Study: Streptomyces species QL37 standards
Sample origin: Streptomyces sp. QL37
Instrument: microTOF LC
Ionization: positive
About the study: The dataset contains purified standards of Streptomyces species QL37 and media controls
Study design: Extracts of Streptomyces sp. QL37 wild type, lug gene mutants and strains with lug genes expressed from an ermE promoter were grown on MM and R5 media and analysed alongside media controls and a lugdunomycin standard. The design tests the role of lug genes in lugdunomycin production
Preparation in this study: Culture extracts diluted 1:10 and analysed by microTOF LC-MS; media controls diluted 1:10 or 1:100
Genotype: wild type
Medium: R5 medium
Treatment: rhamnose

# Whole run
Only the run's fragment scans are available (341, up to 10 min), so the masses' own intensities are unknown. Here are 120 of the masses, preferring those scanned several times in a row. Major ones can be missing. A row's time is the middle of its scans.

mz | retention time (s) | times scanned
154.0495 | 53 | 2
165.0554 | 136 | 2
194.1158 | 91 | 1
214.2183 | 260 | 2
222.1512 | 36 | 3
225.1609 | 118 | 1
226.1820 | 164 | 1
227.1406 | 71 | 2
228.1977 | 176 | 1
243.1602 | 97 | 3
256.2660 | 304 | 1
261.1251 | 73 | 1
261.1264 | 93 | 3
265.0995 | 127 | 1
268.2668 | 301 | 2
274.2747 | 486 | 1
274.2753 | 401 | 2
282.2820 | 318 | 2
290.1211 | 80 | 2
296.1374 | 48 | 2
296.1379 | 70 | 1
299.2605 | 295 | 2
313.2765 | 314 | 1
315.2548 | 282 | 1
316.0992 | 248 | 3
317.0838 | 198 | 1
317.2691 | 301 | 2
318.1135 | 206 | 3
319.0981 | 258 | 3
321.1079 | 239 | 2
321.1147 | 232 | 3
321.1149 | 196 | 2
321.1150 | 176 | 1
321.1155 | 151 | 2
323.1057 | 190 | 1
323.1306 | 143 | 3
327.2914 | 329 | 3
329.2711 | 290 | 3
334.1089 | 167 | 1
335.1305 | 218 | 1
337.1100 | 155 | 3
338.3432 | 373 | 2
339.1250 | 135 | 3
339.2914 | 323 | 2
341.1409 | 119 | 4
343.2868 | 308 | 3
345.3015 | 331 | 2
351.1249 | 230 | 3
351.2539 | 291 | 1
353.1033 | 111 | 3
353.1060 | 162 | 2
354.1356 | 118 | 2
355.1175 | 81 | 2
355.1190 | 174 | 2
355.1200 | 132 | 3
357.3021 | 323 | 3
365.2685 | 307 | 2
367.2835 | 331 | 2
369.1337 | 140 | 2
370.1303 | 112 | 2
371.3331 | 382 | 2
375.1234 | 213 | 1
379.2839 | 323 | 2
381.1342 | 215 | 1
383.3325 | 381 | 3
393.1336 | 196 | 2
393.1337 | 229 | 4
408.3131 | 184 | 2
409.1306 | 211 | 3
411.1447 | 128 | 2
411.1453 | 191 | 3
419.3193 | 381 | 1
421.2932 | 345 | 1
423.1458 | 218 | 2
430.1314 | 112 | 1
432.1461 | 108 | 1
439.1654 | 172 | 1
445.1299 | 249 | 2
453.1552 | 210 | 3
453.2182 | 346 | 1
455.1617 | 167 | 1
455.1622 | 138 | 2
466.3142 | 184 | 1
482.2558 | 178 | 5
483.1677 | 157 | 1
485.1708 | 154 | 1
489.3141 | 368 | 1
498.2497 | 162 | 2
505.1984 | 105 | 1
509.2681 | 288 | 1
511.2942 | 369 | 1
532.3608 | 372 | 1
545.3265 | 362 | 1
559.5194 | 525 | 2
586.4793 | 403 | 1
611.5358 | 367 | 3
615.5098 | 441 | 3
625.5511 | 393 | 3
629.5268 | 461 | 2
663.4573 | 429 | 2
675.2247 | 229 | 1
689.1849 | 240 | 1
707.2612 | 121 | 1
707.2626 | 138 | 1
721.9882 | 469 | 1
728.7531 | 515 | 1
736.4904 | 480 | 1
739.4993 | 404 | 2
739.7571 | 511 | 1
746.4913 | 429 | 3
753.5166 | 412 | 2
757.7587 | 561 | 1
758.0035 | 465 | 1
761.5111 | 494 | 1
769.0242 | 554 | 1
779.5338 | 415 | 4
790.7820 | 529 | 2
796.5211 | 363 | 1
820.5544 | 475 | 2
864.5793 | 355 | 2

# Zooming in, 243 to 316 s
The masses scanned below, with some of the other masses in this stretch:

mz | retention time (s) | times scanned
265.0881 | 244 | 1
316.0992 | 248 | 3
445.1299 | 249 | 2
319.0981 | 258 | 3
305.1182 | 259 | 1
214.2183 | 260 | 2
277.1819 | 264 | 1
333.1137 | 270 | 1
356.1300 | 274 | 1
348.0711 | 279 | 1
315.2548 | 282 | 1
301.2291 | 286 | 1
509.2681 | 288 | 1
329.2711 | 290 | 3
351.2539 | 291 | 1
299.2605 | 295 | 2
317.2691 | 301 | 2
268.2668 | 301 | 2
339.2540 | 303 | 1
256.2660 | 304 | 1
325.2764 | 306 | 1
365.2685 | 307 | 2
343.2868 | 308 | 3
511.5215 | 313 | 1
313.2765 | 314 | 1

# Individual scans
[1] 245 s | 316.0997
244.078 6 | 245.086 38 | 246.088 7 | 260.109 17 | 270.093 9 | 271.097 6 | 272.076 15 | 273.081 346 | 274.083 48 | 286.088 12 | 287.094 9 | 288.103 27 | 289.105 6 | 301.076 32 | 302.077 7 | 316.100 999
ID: Tentative formulas, best first: C20H14NO3+, score 0.63. Assuming C20H14NO3+: peaks explained: 288.103 C19H14NO2+, 260.109 C18H14NO+.

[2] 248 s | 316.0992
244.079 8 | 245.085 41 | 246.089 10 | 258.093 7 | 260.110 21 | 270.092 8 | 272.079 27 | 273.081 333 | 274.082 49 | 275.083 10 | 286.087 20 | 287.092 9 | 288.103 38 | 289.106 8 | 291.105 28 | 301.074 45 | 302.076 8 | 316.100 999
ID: Precursor loses CO to 288.103. Tentative formulas, best first: C17H15FNO4+, score 0.35.

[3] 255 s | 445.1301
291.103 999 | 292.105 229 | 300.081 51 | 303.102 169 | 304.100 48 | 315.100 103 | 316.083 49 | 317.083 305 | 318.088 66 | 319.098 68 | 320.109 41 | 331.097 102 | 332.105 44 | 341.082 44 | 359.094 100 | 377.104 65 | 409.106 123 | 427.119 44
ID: Precursor loses 2 H2O to 409.106. Ion formula probably C24H22NaO7+. This ion alone may not settle the call. Estimated probability 0.76.

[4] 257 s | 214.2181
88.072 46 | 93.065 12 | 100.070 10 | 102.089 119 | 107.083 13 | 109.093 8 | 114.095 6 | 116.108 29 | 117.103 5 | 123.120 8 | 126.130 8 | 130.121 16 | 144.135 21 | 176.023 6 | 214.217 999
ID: Composition C13H28NO+; not identified further. A better scan would help confirm this.

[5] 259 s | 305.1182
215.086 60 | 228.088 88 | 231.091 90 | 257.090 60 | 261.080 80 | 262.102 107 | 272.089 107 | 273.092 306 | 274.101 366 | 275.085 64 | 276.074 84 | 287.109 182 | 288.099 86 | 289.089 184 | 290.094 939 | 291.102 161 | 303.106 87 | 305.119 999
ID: Precursor loses CH4O to 273.092. Assigned product ions: 289.089 C19H13O3+, 273.092 C19H13O2+. Ion C20H17O3+, likely [M+H]+ of C20H16O3; structure open. Estimated probability 0.79.
Candidates for C20H18O4 [M+H-H2O]+, with the chance of each:
- Rubiginone B1, COc1cccc2c1C(=O)c1ccc3c(c1C2=O)C(O)CC(C)C3 (0.14)
- none of these (0.86)

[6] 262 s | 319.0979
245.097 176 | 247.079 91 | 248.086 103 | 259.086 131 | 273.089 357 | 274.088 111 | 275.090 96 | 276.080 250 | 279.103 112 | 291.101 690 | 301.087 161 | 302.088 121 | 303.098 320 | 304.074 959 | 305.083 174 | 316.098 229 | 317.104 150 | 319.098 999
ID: Peaks explained: 305.083 C19H13O4+, 291.101 C19H15O3+, 273.089 C19H13O2+, 245.097 C18H13O+. Composition C20H15O4+; not identified further. Estimated probability 1.00.

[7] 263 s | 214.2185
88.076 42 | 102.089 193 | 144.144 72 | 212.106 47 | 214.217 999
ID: Ion C13H28NO+, likely [M+H]+ of C13H27NO; structure open.

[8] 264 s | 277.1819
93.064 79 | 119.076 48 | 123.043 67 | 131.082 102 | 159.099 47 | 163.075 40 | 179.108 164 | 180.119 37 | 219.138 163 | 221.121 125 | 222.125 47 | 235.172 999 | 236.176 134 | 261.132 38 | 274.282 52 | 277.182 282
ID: Precursor loses C2H2O to 235.172. Fragments: 235.172 C15H23O2+, 179.108 C11H15O2+. Ion C17H25O3+, likely [M+H]+ of C17H24O3; structure open. Estimated probability 0.86.
Candidates for C17H24O3 [M+H]+, with the chance of each:
- (2,6-ditert-butyl-4-formylphenyl) acetate, CC(=O)Oc1c(C(C)(C)C)cc(C=O)cc1C(C)(C)C (0.11)
- none of these (0.89)

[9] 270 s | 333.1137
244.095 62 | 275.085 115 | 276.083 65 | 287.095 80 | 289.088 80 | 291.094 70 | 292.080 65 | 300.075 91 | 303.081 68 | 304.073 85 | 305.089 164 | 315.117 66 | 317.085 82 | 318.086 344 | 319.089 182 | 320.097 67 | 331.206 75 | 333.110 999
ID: Ion formula probably C21H17O4+. A better scan would help confirm this.

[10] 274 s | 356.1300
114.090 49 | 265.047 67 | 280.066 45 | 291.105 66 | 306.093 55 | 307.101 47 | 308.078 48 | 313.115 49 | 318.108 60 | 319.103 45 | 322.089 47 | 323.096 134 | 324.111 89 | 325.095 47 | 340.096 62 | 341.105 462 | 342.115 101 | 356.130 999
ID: Tentative formulas, best first: C23H18NO3+, score 0.82; C15H22N3O5S+, score 0.16. Assuming C23H18NO3+: assigned product ions: 342.115 C22H16NO3+, 340.096 C22H14NO3+.

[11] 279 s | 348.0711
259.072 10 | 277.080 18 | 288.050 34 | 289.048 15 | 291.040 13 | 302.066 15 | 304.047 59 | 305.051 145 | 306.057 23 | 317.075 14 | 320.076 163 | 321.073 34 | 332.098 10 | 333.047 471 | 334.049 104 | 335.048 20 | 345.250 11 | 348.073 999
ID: Precursor loses CO to 320.076. Tentative formulas, best first: C14H15NNaO8+, score 0.19.

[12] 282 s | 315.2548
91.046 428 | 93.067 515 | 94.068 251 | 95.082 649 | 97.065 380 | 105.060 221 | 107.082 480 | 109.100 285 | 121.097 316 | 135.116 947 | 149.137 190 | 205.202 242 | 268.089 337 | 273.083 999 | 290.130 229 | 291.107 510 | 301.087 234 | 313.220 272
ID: Fragments: 135.116 C10H15+, 109.100 C8H13+, 97.065 C6H9O+. Ion formula probably C18H35O4+. Some main peaks are unassigned, so the spectrum may be mixed.

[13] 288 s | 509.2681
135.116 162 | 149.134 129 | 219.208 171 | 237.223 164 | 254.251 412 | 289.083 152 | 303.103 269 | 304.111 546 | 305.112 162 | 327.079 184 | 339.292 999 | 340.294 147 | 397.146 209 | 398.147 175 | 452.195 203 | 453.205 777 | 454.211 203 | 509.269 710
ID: Precursor loses C4H8 to 453.205. Low-mass fragments fit 149.134 C11H17+.

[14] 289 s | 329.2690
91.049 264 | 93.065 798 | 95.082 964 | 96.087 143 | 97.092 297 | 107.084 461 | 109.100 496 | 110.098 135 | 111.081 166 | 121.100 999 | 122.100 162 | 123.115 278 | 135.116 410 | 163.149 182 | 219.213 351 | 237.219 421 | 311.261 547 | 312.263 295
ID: Assigned product ions: 311.261 C19H35O3+, 121.100 C9H13+, 109.100 C8H13+. Ion C19H37O4+, likely [M+H]+ of C19H36O4; structure open. Estimated probability 0.96. Likely class: Glycerolipids.

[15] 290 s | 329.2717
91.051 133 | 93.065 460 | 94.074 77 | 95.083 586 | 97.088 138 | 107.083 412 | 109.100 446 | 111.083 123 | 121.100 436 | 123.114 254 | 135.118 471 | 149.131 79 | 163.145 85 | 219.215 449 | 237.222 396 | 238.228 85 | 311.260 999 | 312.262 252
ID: Precursor loses H2O to 311.260. Ion C19H37O4+, likely [M+H]+ of C19H36O4; structure open. Some main peaks are unassigned, so the spectrum may be mixed.

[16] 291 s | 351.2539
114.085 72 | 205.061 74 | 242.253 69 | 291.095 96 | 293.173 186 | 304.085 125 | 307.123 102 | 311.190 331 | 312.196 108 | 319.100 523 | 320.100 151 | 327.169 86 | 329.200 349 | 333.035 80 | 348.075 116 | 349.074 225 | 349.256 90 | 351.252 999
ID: Elutes with scan 14, and the two masses fit one molecule, C19H36O4, as [M+H]+ there and [M+Na]+ here. So this ion is probably C19H36NaO4+.

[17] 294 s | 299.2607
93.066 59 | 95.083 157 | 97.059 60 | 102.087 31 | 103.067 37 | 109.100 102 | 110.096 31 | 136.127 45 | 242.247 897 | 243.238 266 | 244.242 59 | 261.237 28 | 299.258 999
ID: Ion formula probably C18H35O3+. A better scan would help confirm this. Some main peaks are unassigned, so the spectrum may be mixed.

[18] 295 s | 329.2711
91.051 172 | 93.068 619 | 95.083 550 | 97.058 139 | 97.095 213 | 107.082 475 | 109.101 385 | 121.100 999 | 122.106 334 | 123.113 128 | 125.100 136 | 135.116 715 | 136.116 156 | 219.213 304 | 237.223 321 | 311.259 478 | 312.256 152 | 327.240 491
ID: Precursor loses H2O to 311.259. Composition C19H37O4+; not identified further. A better scan would help confirm this.

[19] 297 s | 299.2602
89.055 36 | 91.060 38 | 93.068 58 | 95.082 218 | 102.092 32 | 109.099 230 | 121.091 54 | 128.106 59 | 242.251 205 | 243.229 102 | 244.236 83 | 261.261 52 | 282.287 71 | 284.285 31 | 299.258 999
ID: Composition C18H35O3+; not identified further. A better scan would help confirm this.

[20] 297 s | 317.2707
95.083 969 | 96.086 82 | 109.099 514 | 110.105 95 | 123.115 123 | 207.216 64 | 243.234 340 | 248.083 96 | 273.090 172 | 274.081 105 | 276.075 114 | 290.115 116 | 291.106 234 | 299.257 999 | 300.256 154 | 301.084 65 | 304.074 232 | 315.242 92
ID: Precursor loses H2O to 299.257. Fragments: 299.257 C18H35O3+, 243.234 C15H31O2+, 109.099 C8H13+. Likely the lipid MG 15:0 (C18H36O4, [M+H]+).

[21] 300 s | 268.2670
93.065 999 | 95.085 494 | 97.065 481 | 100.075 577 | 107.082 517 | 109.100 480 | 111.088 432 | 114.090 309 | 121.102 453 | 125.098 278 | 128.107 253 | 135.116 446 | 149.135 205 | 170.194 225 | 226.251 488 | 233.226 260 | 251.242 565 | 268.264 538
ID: Precursor loses H2O + NH3 to 233.226.

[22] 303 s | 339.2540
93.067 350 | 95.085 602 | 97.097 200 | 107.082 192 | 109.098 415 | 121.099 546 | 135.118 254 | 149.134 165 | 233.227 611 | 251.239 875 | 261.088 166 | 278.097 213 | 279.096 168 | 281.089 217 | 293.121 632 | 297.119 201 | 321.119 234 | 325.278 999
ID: Ion formula probably C18H36NaO4+. This ion alone may not settle the call. Estimated probability 0.73.

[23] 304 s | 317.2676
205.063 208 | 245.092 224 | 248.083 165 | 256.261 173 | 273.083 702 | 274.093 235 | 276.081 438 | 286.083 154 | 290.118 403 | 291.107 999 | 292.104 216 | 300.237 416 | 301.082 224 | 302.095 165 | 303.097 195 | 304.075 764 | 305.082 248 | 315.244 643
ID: Ion formula probably C18H37O4+. A better scan would help confirm this. Some main peaks are unassigned, so the spectrum may be mixed.

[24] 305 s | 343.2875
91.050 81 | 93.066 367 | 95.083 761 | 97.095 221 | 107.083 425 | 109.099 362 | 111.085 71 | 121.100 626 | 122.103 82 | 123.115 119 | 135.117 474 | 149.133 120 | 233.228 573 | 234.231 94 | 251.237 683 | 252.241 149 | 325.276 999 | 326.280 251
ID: Precursor loses H2O to 325.276. Ion formula probably C20H39O4+. This ion alone may not settle the call. Estimated probability 0.78.

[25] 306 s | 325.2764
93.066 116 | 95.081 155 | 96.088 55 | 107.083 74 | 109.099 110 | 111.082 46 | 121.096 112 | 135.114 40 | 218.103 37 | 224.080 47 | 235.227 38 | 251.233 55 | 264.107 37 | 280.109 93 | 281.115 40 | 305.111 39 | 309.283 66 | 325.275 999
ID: Ion formula probably C20H37O3+. A better scan would help confirm this.

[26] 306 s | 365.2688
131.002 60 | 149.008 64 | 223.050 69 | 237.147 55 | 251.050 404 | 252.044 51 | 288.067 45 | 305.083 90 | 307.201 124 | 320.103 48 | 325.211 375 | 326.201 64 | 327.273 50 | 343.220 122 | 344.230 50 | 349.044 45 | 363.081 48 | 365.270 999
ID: Composition C20H38NaO4+; not identified further. This ion alone may not settle the call. Some main peaks are unassigned, so the spectrum may be mixed.

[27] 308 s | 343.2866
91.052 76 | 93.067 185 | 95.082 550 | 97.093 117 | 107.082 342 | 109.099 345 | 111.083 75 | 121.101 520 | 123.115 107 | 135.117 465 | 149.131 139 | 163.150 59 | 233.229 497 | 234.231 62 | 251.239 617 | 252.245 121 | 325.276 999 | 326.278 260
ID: Peaks explained: 325.276 C20H37O3+, 251.239 C17H31O+. Lipid MG 17:1 (C20H38O4, [M+H]+); chains and positions are not fixed. Estimated probability 0.94.

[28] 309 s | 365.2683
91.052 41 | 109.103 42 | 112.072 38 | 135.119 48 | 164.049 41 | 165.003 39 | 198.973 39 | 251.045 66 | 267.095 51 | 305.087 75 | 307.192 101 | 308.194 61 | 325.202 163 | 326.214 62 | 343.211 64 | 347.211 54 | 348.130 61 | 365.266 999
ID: Comes out with scan 27, and the two masses fit one molecule, C20H38O4, as [M+H]+ there and [M+Na]+ here. The ion is then C20H38NaO4+.

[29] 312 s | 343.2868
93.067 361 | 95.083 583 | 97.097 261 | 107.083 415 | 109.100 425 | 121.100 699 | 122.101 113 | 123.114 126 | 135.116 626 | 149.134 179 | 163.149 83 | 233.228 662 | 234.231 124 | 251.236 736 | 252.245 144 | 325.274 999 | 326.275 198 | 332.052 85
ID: Precursor loses H2O to 325.274. Peaks explained: 325.274 C20H37O3+, 251.236 C17H31O+, 233.228 C17H29+, 135.116 C10H15+, 121.100 C9H13+, 109.100 C8H13+. Ion C20H39O4+, likely [M+H]+ of C20H38O4; structure open. Estimated probability 0.85. Likely class: Glycerolipids.

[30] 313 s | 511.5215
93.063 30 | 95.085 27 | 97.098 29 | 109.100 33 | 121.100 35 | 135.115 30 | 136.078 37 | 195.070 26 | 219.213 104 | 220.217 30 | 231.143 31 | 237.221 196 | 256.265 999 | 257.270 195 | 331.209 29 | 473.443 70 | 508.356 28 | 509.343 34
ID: The ion at 256.265 would be the monomer if this is a proton-bound dimer. Tentative formulas, best first: C32H67N2O2+, score 0.67. The first would be C32H66N2O2 as [M+H]+. Assuming C32H67N2O2+: fragments: 256.265 C16H34NO+, 237.221 C16H29O+, 219.213 C16H27+.

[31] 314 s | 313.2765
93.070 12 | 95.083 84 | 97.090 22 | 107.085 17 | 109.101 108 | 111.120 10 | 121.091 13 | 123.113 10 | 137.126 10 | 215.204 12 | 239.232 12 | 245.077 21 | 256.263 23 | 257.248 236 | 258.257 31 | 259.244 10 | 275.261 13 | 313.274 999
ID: Ion formula probably C19H37O3+. Estimated probability 0.89.

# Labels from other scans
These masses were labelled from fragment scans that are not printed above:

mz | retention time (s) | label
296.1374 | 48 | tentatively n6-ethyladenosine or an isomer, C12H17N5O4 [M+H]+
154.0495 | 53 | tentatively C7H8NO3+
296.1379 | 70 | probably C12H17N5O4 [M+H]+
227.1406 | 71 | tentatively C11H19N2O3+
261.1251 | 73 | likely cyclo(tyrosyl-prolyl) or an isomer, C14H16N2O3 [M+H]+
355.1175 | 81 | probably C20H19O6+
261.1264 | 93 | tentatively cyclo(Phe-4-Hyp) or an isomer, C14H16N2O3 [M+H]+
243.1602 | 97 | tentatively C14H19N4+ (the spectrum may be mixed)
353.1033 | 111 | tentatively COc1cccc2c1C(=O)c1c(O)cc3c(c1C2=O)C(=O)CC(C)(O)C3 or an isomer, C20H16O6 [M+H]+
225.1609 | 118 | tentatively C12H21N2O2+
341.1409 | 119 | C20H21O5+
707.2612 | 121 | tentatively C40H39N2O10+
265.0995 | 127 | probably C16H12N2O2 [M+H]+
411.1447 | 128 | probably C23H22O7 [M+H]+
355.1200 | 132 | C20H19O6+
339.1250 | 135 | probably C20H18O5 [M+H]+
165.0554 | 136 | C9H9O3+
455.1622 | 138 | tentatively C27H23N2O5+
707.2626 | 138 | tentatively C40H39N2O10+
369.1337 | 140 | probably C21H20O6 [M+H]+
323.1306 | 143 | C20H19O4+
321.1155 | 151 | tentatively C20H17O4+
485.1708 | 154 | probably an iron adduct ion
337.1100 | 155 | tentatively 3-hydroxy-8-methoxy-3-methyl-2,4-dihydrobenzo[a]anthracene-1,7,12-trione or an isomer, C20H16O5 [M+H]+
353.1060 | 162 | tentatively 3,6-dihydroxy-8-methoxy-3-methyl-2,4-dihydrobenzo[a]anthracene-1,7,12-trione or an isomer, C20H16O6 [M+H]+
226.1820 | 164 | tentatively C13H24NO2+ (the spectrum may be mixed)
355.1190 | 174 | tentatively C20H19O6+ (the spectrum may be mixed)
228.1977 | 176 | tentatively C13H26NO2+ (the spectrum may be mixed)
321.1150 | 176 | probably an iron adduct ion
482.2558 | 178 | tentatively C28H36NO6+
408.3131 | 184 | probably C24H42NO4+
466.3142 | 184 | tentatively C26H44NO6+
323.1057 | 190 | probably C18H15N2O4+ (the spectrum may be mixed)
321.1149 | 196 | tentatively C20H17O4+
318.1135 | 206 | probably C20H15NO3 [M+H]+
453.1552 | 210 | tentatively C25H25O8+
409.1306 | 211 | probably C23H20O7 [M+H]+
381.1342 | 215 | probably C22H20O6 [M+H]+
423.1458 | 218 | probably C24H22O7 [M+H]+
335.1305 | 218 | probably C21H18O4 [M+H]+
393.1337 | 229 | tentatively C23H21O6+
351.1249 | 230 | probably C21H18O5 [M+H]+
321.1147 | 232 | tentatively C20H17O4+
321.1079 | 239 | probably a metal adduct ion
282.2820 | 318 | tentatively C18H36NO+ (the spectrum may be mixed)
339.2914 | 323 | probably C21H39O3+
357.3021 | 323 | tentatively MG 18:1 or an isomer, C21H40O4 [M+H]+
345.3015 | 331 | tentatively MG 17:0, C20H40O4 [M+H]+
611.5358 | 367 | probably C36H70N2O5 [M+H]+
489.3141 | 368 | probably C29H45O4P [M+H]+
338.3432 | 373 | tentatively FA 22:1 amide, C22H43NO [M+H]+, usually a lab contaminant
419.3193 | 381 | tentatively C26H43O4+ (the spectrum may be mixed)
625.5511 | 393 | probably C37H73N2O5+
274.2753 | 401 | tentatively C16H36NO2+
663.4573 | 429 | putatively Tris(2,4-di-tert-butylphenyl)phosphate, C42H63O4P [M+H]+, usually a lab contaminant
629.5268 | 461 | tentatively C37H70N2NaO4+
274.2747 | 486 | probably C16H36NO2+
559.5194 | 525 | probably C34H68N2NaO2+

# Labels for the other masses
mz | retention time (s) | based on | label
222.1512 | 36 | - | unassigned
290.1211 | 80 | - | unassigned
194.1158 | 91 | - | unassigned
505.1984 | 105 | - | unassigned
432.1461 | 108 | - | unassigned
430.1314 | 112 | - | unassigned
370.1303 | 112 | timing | probably [M+NH4]+ of the molecule that gives 353.1033 (C20H16O6)
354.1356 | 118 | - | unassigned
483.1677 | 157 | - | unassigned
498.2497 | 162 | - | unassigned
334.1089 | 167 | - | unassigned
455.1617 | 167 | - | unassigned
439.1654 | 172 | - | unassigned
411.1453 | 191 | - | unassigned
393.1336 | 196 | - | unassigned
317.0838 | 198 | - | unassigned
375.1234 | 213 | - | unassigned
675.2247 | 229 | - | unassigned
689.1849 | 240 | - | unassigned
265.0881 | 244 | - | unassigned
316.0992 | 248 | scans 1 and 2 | unassigned
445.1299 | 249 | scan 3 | tentatively C24H22NaO7+
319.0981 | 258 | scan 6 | C20H15O4+
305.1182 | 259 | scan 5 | probably C20H16O3 [M+H]+
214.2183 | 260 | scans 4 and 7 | probably C13H27NO [M+H]+
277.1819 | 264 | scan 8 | probably C17H24O3 [M+H]+
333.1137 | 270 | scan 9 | tentatively C21H17O4+
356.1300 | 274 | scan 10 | unassigned
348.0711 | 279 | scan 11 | unassigned
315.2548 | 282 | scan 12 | tentatively C18H35O4+ (the spectrum may be mixed)
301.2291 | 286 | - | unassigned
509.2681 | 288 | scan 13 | unassigned
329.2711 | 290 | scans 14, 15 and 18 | probably C19H36O4 [M+H]+
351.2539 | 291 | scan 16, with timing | probably [M+Na]+ of the molecule that gives 329.2711 (C19H36O4)
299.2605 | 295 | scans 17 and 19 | tentatively C18H35O3+ (the spectrum may be mixed)
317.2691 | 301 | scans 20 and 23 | likely MG 15:0, C18H36O4 [M+H]+
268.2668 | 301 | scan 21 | unassigned
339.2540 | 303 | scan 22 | tentatively C18H36NaO4+
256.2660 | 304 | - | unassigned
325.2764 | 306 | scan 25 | tentatively C20H37O3+
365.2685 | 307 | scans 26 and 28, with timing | probably [M+Na]+ of the molecule that gives 343.2868 (MG 17:1)
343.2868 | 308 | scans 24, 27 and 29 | MG 17:1, C20H38O4 [M+H]+
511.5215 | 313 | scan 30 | unassigned
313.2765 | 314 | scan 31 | tentatively C19H37O3+
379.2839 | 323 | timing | probably [M+Na]+ of the molecule that gives 357.3021 (tentatively MG 18:1 or an isomer)
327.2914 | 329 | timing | probably [M+H-H2O]+ of the molecule that gives 345.3015 (tentatively MG 17:0)
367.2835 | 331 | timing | probably [M+Na]+ of the molecule that gives 345.3015 (tentatively MG 17:0)
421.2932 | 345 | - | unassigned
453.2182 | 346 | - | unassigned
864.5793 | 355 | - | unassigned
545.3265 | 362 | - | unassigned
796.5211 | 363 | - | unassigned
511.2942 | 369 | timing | probably [M+Na]+ of the molecule that gives 489.3141 (C29H45O4P)
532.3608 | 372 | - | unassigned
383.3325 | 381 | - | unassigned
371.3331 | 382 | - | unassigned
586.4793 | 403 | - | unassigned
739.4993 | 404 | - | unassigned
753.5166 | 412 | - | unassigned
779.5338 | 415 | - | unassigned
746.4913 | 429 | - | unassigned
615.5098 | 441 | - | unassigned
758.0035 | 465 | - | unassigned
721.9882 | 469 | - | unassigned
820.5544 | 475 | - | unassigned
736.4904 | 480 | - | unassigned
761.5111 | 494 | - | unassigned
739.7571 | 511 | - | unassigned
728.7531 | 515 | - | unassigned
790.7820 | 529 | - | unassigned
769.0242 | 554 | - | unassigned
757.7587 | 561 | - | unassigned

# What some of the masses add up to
- At 111 s, 2 masses probably come from one molecule, tentatively COc1cccc2c1C(=O)c1c(O)cc3c(c1C2=O)C(=O)CC(C)(O)C3 or an isomer (C20H16O6): 353.1033 [M+H]+ and 370.1303 [M+NH4]+.
- At 290 s, 2 masses probably come from one molecule, C19H36O4: 329.2711 [M+H]+ and 351.2539 [M+Na]+.
- At 308 s, 2 masses probably come from one molecule, MG 17:1 (C20H38O4): 343.2868 [M+H]+ and 365.2685 [M+Na]+.
- At 323 s, 2 masses probably come from one molecule, tentatively MG 18:1 or an isomer (C21H40O4): 357.3021 [M+H]+ and 379.2839 [M+Na]+.
- At 331 s, 3 masses probably come from one molecule, tentatively MG 17:0 (C20H40O4): 345.3015 [M+H]+, 367.2835 [M+Na]+ and 327.2914 [M+H-H2O]+.
- At 368 s, 2 masses probably come from one molecule, C29H45O4P: 489.3141 [M+H]+ and 511.2942 [M+Na]+.